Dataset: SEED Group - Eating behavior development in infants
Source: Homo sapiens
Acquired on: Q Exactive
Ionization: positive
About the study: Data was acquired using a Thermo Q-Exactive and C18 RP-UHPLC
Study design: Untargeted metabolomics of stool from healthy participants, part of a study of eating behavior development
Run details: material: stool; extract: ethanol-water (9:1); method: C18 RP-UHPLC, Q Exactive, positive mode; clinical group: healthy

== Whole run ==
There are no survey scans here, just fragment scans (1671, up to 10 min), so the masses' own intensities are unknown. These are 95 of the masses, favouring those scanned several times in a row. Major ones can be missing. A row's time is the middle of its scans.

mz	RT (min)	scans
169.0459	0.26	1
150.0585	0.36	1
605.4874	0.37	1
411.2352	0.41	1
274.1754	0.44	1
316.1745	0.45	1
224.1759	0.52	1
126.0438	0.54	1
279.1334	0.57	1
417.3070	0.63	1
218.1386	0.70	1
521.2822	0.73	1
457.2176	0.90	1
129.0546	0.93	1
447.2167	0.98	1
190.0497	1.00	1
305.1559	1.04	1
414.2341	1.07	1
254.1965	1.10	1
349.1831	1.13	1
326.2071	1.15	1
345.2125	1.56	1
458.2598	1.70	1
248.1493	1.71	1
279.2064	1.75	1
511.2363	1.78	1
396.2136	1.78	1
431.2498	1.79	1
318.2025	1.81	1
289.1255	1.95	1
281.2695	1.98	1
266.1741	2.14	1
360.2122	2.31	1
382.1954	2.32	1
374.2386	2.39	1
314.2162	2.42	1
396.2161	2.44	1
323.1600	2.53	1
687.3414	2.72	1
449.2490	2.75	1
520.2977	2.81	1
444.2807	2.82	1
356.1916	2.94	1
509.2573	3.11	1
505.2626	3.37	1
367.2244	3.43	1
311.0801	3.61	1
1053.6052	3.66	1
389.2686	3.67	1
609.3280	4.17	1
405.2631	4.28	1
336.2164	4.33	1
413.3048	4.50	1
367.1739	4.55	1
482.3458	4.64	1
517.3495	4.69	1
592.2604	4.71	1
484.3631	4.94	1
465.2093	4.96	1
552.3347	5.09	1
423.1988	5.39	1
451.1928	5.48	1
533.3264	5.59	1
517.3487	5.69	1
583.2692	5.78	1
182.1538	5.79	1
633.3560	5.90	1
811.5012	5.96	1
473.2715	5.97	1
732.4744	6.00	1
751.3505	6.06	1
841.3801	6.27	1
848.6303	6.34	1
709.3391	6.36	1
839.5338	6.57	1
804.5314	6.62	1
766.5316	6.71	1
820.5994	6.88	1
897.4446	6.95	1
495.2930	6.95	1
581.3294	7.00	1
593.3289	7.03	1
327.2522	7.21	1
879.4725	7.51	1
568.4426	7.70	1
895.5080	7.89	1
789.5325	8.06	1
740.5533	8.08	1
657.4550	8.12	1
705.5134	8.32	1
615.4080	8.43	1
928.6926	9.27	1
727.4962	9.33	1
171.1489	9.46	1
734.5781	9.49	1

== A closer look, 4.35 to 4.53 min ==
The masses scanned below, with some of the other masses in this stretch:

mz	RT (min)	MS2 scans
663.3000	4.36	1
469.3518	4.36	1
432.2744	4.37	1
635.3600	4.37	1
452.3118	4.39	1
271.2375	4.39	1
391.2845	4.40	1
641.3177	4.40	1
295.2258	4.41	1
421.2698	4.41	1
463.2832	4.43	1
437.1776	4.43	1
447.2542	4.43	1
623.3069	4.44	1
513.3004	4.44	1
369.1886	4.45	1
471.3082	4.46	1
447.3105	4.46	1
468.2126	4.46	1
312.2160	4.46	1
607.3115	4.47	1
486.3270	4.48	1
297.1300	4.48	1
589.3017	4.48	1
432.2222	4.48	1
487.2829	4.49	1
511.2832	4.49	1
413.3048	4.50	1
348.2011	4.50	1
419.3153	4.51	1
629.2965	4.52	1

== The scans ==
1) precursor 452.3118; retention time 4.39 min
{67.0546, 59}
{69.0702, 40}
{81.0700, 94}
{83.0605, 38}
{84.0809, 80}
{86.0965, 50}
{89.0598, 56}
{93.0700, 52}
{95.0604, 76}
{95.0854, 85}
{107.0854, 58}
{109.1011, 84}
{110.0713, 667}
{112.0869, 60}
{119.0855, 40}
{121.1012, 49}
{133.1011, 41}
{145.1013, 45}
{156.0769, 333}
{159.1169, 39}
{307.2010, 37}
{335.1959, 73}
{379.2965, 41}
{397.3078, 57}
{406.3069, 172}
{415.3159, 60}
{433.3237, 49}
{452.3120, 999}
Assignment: C24H42N3O5+; most likely C24H41N3O5 as [M+H]+. No structure assigned. Likely class: Carboxylic acids and derivatives.
Possible structures for C24H41N3O5 [M+H]+ (probability):
  O=C(O)CCCCCCCCCCCCCCCCC(=O)NC(Cc1cnc[nH]1)C(=O)O (in silico), p=0.09
  O=C(CCCCCCCC1OC1CCCCCCCCO)NC(Cc1cnc[nH]1)C(=O)O (in silico), p=0.07
  none of these, p=0.84
Peak formulas, by exact mass:
  67.0546: C5H7+
  69.0702: C5H9+
  81.0700: C6H9+
  83.0605: C4H7N2+
  84.0809: C5H10N+
  86.0965: C5H12N+
  93.0700: C7H9+
  95.0604: C5H7N2+
  95.0854: C7H11+
  107.0854: C8H11+
  109.1011: C8H13+
  110.0713: C5H8N3+
  112.0869: C5H10N3+
  119.0855: C9H11+
  121.1012: C9H13+
  145.1013: C11H13+
  156.0769: C6H10N3O2+
  159.1169: C12H15+
  307.2010: C17H27N2O3+
  335.1959: C18H27N2O4+
  379.2965: C22H39N2O3+ (C2H3NO2 lost)
  397.3078: C22H41N2O4+ (C2HNO lost)
  406.3069: C23H40N3O3+ (CH2O2 lost)
  452.3120: C24H42N3O5+ precursor

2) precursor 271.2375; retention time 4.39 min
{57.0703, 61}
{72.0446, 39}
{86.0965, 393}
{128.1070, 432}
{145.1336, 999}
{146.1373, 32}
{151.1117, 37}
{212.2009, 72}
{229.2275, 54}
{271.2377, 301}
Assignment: C15H31N2O2+; most likely C15H30N2O2 as [M+H]+. No structure assigned.
Possible structures for C15H30N2O2 [M+H]+ (probability):
  CCCCCCCC(=O)NCCCCCNC(C)=O (in silico), p=0.22
  none of these, p=0.78
Peak formulas, by exact mass:
  57.0703: C4H9+
  86.0965: C5H12N+
  128.1070: C7H14NO+
  145.1336: C7H17N2O+
  212.2009: C13H26NO+ (C2H5NO lost)
  229.2275: C13H29N2O+ (C2H2O lost)
  271.2377: C15H31N2O2+ precursor

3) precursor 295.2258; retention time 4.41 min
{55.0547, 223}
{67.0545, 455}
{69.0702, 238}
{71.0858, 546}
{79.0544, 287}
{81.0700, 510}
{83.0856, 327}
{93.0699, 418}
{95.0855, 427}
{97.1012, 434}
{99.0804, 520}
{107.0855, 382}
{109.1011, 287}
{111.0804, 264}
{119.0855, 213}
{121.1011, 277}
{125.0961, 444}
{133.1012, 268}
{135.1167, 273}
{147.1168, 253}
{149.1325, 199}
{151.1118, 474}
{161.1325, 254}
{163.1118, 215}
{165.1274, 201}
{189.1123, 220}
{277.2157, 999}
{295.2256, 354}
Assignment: C18H31O3+; most likely C18H30O3 as [M+H]+. No structure assigned. Likely class: Fatty Acyls.
Peak formulas, by exact mass:
  55.0547: C4H7+
  67.0545: C5H7+
  69.0702: C5H9+
  71.0858: C5H11+
  79.0544: C6H7+
  81.0700: C6H9+
  83.0856: C6H11+
  93.0699: C7H9+
  95.0855: C7H11+
  97.1012: C7H13+
  99.0804: C6H11O+
  107.0855: C8H11+
  109.1011: C8H13+
  111.0804: C7H11O+
  119.0855: C9H11+
  121.1011: C9H13+
  125.0961: C8H13O+
  135.1167: C10H15+
  147.1168: C11H15+
  149.1325: C11H17+
  151.1118: C10H15O+
  161.1325: C12H17+
  163.1118: C11H15O+
  165.1274: C11H17O+
  277.2157: C18H29O2+ (H2O lost)
  295.2256: C18H31O3+ precursor

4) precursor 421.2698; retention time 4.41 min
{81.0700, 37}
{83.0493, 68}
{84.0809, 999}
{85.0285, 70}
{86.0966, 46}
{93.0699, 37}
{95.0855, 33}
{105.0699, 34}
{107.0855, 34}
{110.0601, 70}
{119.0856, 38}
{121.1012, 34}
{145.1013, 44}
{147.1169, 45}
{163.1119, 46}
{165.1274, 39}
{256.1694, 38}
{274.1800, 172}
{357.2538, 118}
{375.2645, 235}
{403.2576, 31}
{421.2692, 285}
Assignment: Composition C23H37N2O5+; not identified further.
Peak formulas, by exact mass:
  83.0493: C5H7O+
  84.0809: C5H10N+
  85.0285: C4H5O2+
  86.0966: C5H12N+
  110.0601: C6H8NO+
  145.1013: C11H13+
  147.1169: C11H15+
  163.1119: C11H15O+
  274.1800: C17H24NO2+
  357.2538: C22H33N2O2+ (CH2O2 + H2O lost)
  375.2645: C22H35N2O3+ (CH2O2 lost)
  421.2692: C23H37N2O5+ precursor

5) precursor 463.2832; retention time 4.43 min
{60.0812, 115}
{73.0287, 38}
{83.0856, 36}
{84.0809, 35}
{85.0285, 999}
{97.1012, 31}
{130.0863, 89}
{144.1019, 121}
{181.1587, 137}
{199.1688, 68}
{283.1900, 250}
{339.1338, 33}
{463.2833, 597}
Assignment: Low-mass fragments fit 85.0285 C4H5O2+, 60.0812 C3H10N+. Ranked ion formulas (unconfirmed): C22H43N2O6S+, score 0.08. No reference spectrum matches.

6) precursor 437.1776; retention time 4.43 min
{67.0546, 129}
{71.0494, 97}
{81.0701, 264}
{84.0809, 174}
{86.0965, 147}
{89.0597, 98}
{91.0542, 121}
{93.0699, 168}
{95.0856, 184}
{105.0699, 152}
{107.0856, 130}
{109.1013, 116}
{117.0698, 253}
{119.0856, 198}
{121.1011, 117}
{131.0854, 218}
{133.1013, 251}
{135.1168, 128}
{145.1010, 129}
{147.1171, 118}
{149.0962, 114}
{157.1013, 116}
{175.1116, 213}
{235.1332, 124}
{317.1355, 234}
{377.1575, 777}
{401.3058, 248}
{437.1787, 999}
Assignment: Precursor loses C2H4O2 to 377.1575. Low-mass fragments fit 157.1013 C12H13+, 147.1171 C11H15+, 145.1010 C11H13+, 135.1168 C10H15+, 131.0854 C10H11+, 121.1011 C9H13+, 119.0856 C9H11+, 117.0698 C9H9+, 109.1013 C8H13+, 107.0856 C8H11+, 105.0699 C8H9+, 95.0856 C7H11+, 93.0699 C7H9+, 91.0542 C7H7+, 89.0597 C4H9O2+, 86.0965 C5H12N+, 84.0809 C5H10N+, 81.0701 C6H9+, 71.0494 C4H7O+, 67.0546 C5H7+. Ranked ion formulas (unconfirmed): C17H29N2O11+, score 0.16. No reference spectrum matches.

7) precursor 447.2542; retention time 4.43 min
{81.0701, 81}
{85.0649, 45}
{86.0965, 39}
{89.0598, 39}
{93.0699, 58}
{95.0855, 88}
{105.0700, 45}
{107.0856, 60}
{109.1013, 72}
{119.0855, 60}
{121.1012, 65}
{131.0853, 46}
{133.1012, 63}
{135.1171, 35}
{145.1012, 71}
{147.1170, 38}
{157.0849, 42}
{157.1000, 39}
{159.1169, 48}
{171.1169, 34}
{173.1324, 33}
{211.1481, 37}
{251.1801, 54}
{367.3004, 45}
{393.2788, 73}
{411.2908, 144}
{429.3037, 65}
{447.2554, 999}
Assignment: Low-mass fragments fit 173.1324 C13H17+, 171.1169 C13H15+, 159.1169 C12H15+, 147.1170 C11H15+, 145.1012 C11H13+, 135.1171 C10H15+, 131.0853 C10H11+, 121.1012 C9H13+, 119.0855 C9H11+, 109.1013 C8H13+, 107.0856 C8H11+, 105.0700 C8H9+, 95.0855 C7H11+, 93.0699 C7H9+, 89.0598 C4H9O2+, 86.0965 C5H12N+, 81.0701 C6H9+. No formula scored well. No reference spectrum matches.

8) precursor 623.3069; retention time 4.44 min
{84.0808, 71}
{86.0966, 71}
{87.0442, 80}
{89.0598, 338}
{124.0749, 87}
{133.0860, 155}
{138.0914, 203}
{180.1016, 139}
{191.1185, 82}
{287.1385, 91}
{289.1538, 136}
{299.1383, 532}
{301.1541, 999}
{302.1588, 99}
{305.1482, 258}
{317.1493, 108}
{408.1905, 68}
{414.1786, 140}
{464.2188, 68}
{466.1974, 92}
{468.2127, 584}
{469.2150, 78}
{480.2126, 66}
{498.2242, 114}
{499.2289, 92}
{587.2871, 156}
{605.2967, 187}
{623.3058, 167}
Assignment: C33H43N4O8+; most likely C33H42N4O8 as [M+H]+. No structure assigned. Likely class: Tetrapyrroles and derivatives.
Peak formulas, by exact mass:
  84.0808: C5H10N+
  86.0966: C5H12N+
  87.0442: C4H7O2+
  124.0749: C7H10NO+
  138.0914: C8H12NO+
  180.1016: C10H14NO2+
  191.1185: C11H15N2O+
  287.1385: C16H19N2O3+
  289.1538: C16H21N2O3+
  299.1383: C17H19N2O3+
  301.1541: C17H21N2O3+
  305.1482: C16H21N2O4+
  317.1493: C17H21N2O4+
  408.1905: C23H26N3O4+
  414.1786: C22H26N2O6+•
  464.2188: C26H30N3O5+
  466.1974: C25H28N3O6+
  468.2127: C25H30N3O6+
  480.2126: C26H30N3O6+
  498.2242: C26H32N3O7+
  587.2871: C33H39N4O6+ (2 H2O lost)
  605.2967: C33H41N4O7+ (H2O lost)
  623.3058: C33H43N4O8+ precursor

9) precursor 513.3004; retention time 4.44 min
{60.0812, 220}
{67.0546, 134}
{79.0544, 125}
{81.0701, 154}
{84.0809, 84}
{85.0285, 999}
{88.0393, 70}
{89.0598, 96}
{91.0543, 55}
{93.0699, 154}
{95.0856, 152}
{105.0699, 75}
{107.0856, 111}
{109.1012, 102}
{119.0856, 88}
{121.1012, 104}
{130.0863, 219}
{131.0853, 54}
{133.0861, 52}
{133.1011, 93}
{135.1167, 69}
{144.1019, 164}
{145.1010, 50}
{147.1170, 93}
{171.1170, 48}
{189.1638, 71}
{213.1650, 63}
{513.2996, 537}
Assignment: Low-mass fragments fit 147.1170 C11H15+, 145.1010 C11H13+, 135.1167 C10H15+, 131.0853 C10H11+, 121.1012 C9H13+, 119.0856 C9H11+, 109.1012 C8H13+, 107.0856 C8H11+, 105.0699 C8H9+, 95.0856 C7H11+, 93.0699 C7H9+, 91.0543 C7H7+, 89.0598 C4H9O2+, 88.0393 C3H6NO2+, 85.0285 C4H5O2+, 84.0809 C5H10N+, 81.0701 C6H9+, 79.0544 C6H7+, 67.0546 C5H7+, 60.0812 C3H10N+. Ranked ion formulas (unconfirmed): C22H45N2O11+, score 0.20. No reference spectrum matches.

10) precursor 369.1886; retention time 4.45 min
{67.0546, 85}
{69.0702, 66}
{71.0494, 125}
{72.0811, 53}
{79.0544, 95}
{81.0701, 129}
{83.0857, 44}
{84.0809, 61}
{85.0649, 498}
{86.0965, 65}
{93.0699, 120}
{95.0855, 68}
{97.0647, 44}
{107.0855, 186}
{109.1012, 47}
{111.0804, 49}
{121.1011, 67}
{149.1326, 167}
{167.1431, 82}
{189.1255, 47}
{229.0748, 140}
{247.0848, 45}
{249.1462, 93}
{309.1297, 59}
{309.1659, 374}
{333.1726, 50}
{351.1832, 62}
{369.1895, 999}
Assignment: Low-mass fragments fit 149.1326 C11H17+, 121.1011 C9H13+, 109.1012 C8H13+, 107.0855 C8H11+, 95.0855 C7H11+, 93.0699 C7H9+, 86.0965 C5H12N+, 84.0809 C5H10N+, 83.0857 C6H11+, 81.0701 C6H9+, 79.0544 C6H7+, 72.0811 C4H10N+, 71.0494 C4H7O+, 69.0702 C5H9+, 67.0546 C5H7+. No formula scored well. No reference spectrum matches.

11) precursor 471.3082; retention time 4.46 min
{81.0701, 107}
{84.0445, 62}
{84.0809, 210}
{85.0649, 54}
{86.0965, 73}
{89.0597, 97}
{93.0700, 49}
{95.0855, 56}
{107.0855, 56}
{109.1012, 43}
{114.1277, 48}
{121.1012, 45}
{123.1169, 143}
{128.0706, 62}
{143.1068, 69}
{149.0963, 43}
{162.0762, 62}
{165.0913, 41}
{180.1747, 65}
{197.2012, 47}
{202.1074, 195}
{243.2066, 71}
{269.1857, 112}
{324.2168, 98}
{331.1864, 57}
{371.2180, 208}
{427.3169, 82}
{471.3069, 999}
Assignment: Ion formula probably C24H43N2O7+. This scan alone may not settle the call.
Peak formulas, by exact mass:
  81.0701: C6H9+
  84.0445: C4H6NO+
  84.0809: C5H10N+
  85.0649: C5H9O+
  86.0965: C5H12N+
  93.0700: C7H9+
  95.0855: C7H11+
  107.0855: C8H11+
  109.1012: C8H13+
  114.1277: C7H16N+
  121.1012: C9H13+
  123.1169: C9H15+
  128.0706: C6H10NO2+
  143.1068: C8H15O2+
  149.0963: C10H13O+
  162.0762: C6H12NO4+
  165.0913: C10H13O2+
  180.1747: C12H22N+
  197.2012: C12H25N2+
  202.1074: C9H16NO4+
  243.2066: C13H27N2O2+
  269.1857: C14H25N2O3+
  324.2168: C18H30NO4+
  331.1864: C15H27N2O6+
  371.2180: C18H31N2O6+
  427.3169: C23H43N2O5+ (CO2 lost)
  471.3069: C24H43N2O7+ precursor

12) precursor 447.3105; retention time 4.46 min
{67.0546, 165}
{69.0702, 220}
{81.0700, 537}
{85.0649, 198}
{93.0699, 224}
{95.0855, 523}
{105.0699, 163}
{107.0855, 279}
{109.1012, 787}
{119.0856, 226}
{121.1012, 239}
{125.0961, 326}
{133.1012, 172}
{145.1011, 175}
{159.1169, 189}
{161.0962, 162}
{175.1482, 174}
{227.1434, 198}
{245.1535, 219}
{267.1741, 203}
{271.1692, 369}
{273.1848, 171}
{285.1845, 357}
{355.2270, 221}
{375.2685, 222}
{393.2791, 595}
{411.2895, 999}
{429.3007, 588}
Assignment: Composition C27H43O5+; not identified further. Likely class: Steroids and steroid derivatives.
Peak formulas, by exact mass:
  67.0546: C5H7+
  69.0702: C5H9+
  81.0700: C6H9+
  85.0649: C5H9O+
  93.0699: C7H9+
  95.0855: C7H11+
  105.0699: C8H9+
  107.0855: C8H11+
  109.1012: C8H13+
  119.0856: C9H11+
  121.1012: C9H13+
  125.0961: C8H13O+
  145.1011: C11H13+
  159.1169: C12H15+
  161.0962: C11H13O+
  175.1482: C13H19+
  227.1434: C16H19O+
  245.1535: C16H21O2+
  271.1692: C18H23O2+
  273.1848: C18H25O2+
  285.1845: C19H25O2+
  375.2685: C27H35O+
  393.2791: C27H37O2+ (3 H2O lost)
  411.2895: C27H39O3+ (2 H2O lost)
  429.3007: C27H41O4+ (H2O lost)

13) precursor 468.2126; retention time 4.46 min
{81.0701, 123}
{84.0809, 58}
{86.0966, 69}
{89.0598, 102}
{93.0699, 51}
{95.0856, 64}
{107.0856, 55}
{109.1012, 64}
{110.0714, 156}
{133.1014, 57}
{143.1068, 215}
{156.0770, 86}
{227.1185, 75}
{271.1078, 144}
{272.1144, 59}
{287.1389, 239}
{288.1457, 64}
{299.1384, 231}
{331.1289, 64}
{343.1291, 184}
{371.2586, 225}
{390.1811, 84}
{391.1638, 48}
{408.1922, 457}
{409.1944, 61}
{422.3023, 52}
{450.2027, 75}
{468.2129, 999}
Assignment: C25H30N3O6+; most likely C25H29N3O6 as [M+H]+. No structure assigned. Likely class: Tetrapyrroles and derivatives.
Peak formulas, by exact mass:
  81.0701: C6H9+
  84.0809: C5H10N+
  86.0966: C5H12N+
  93.0699: C7H9+
  95.0856: C7H11+
  107.0856: C8H11+
  109.1012: C8H13+
  110.0714: C5H8N3+
  143.1068: C8H15O2+
  156.0770: C6H10N3O2+
  227.1185: C14H15N2O+
  271.1078: C15H15N2O3+
  272.1144: C12H18NO6+
  287.1389: C16H19N2O3+
  288.1457: C13H22NO6+
  299.1384: C17H19N2O3+
  331.1289: C17H19N2O5+
  343.1291: C18H19N2O5+
  390.1811: C23H24N3O3+ (C2H6O3 lost)
  391.1638: C23H23N2O4+ (C2H7NO2 lost)
  408.1922: C23H26N3O4+ (C2H4O2 lost)
  450.2027: C25H28N3O5+ (H2O lost)
  468.2129: C25H30N3O6+ precursor

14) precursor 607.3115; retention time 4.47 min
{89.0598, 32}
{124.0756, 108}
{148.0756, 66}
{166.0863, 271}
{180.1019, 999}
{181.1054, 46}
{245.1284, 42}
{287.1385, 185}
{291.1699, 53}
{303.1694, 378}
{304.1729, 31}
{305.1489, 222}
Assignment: Composition C33H43N4O7+; not identified further. Likely class: Tetrapyrroles and derivatives.
Peak formulas, by exact mass:
  124.0756: C7H10NO+
  148.0756: C9H10NO+
  166.0863: C9H12NO2+
  180.1019: C10H14NO2+
  245.1284: C14H17N2O2+
  287.1385: C16H19N2O3+
  291.1699: C16H23N2O3+
  303.1694: C17H23N2O3+
  305.1489: C16H21N2O4+

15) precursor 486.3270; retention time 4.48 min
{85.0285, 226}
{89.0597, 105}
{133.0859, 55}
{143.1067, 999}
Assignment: [M+NH4]+ of C22H44O10; best candidate, uncertain: CCCCCC(=O)OCCOCCOCCOCCOCCOCCOCCOCCO.
Possible structures for C22H44O10 [M+NH4]+ (probability):
  CCCCCC(=O)OCCOCCOCCOCCOCCOCCOCCOCCO, p=0.51
  none of these, p=0.49
Peak formulas, by exact mass:
  85.0285: C4H5O2+
  89.0597: C4H9O2+
  143.1067: C8H15O2+

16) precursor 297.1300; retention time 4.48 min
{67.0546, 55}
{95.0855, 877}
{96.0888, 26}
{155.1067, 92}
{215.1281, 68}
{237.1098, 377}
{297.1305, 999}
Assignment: C13H22NaO6+; most likely C13H22O6 as [M+Na]+. No structure assigned.
Possible structures for C13H22O6 [M+Na]+ (probability):
  (3,5-diacetyloxy-2,4-dimethylpentyl) acetate, CC(=O)OCC(C)C(OC(C)=O)C(C)COC(C)=O, p=0.05
  2,2-bis(acetyloxymethyl)pentyl acetate, CCCC(COC(C)=O)(COC(C)=O)COC(C)=O, p=0.05
  4,7-diacetyloxyheptyl acetate, CC(=O)OCCCC(CCCOC(C)=O)OC(C)=O, p=0.04
  none of these, p=0.86
Peak formulas, by exact mass:
  67.0546: C5H7+
  95.0855: C7H11+
  155.1067: C9H15O2+
  215.1281: C11H19O4+ (C2H3NaO2 lost)
  237.1098: C11H18NaO4+ (C2H4O2 lost)
  297.1305: C13H22NaO6+ precursor

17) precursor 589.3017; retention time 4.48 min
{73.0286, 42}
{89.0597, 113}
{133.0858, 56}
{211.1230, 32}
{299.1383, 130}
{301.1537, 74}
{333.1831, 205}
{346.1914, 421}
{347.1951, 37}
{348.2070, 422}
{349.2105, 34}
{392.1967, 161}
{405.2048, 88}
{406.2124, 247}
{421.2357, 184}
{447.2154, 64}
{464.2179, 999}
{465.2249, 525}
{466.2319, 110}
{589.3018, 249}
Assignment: C33H41N4O6+; most likely C33H40N4O6 as [M+H]+. No structure assigned. Likely class: Tetrapyrroles and derivatives.
Possible structures for C33H40N4O6 [M+H]+ (probability):
  CC=C1C(=CC2=NC(=Cc3[nH]c(CC4NC(=O)C(CC)=C4C)c(C)c3CCC(=O)O)C(CCC(=O)O)=C2C)NC(=O)C1C (in silico), p=0.10
  none of these, p=0.90
Peak formulas, by exact mass:
  73.0286: C3H5O2+
  299.1383: C17H19N2O3+
  301.1537: C17H21N2O3+
  346.1914: C22H24N3O+
  348.2070: C22H26N3O+
  392.1967: C23H26N3O3+
  406.2124: C24H28N3O3+
  447.2154: C28H31O5+
  464.2179: C26H30N3O5+
  465.2249: C28H33O6+
  466.2319: C26H32N3O5+
  589.3018: C33H41N4O6+ precursor

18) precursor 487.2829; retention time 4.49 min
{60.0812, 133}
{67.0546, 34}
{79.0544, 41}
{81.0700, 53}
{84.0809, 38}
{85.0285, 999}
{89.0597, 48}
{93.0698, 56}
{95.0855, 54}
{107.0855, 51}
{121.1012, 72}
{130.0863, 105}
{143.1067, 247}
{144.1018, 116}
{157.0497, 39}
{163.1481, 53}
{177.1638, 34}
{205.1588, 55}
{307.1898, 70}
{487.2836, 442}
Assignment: Low-mass fragments fit 163.1481 C12H19+, 121.1012 C9H13+, 107.0855 C8H11+, 95.0855 C7H11+, 93.0698 C7H9+, 85.0285 C4H5O2+, 81.0700 C6H9+, 60.0812 C3H10N+. Ranked ion formulas (unconfirmed): C24H43N2O6S+, score 0.25. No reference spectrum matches.

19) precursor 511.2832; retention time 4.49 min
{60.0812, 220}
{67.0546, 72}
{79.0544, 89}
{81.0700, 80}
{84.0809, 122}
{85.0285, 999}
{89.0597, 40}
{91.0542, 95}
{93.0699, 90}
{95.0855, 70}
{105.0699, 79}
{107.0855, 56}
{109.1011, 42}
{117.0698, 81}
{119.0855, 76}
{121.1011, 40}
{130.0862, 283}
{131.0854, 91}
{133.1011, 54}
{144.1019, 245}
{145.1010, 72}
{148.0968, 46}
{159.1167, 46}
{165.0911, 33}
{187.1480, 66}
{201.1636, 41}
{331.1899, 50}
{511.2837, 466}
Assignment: Low-mass fragments fit 145.1010 C11H13+, 131.0854 C10H11+, 119.0855 C9H11+, 117.0698 C9H9+, 107.0855 C8H11+, 105.0699 C8H9+, 95.0855 C7H11+, 93.0699 C7H9+, 91.0542 C7H7+, 85.0285 C4H5O2+, 84.0809 C5H10N+, 81.0700 C6H9+, 79.0544 C6H7+, 67.0546 C5H7+, 60.0812 C3H10N+. Ranked ion formulas (unconfirmed): C26H43N2O6S+, score 0.31. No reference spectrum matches.

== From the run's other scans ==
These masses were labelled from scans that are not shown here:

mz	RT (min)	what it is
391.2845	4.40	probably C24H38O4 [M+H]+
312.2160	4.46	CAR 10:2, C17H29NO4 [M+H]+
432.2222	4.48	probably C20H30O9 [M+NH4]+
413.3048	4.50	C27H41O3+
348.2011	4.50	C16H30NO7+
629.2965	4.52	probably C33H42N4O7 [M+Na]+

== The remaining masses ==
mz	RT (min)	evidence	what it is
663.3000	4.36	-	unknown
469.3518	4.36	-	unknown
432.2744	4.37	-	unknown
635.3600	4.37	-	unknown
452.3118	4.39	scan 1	probably C24H41N3O5 [M+H]+
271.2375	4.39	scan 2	probably C15H30N2O2 [M+H]+
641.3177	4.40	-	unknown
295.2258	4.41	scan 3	probably C18H30O3 [M+H]+
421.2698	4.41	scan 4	C23H37N2O5+
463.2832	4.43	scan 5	unknown
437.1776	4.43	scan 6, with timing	probably [M+Na]+ of the molecule that gives 432.2222 (C20H30O9)
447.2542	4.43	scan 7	unknown
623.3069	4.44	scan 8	probably C33H42N4O8 [M+H]+
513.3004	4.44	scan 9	unknown
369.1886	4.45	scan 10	unknown
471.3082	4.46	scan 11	tentatively C24H43N2O7+
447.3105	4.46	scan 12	C27H43O5+
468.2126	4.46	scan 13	probably C25H29N3O6 [M+H]+
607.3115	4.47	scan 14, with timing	probably [M+H]+ of the molecule that gives 629.2965 (C33H42N4O7)
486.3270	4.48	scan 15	tentatively CCCCCC(=O)OCCOCCOCCOCCOCCOCCOCCOCCO, C22H44O10 [M+NH4]+, usually a lab contaminant
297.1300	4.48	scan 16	probably C13H22O6 [M+Na]+
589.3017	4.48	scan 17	probably C33H40N4O6 [M+H]+
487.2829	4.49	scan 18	unknown
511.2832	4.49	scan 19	unknown
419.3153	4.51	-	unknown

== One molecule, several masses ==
- At 4.48 min, 2 masses probably come from one molecule, C20H30O9: 432.2222 [M+NH4]+ and 437.1776 [M+Na]+.
- At 4.52 min, 2 masses probably come from one molecule, C33H42N4O7: 629.2965 [M+Na]+ and 607.3115 [M+H]+.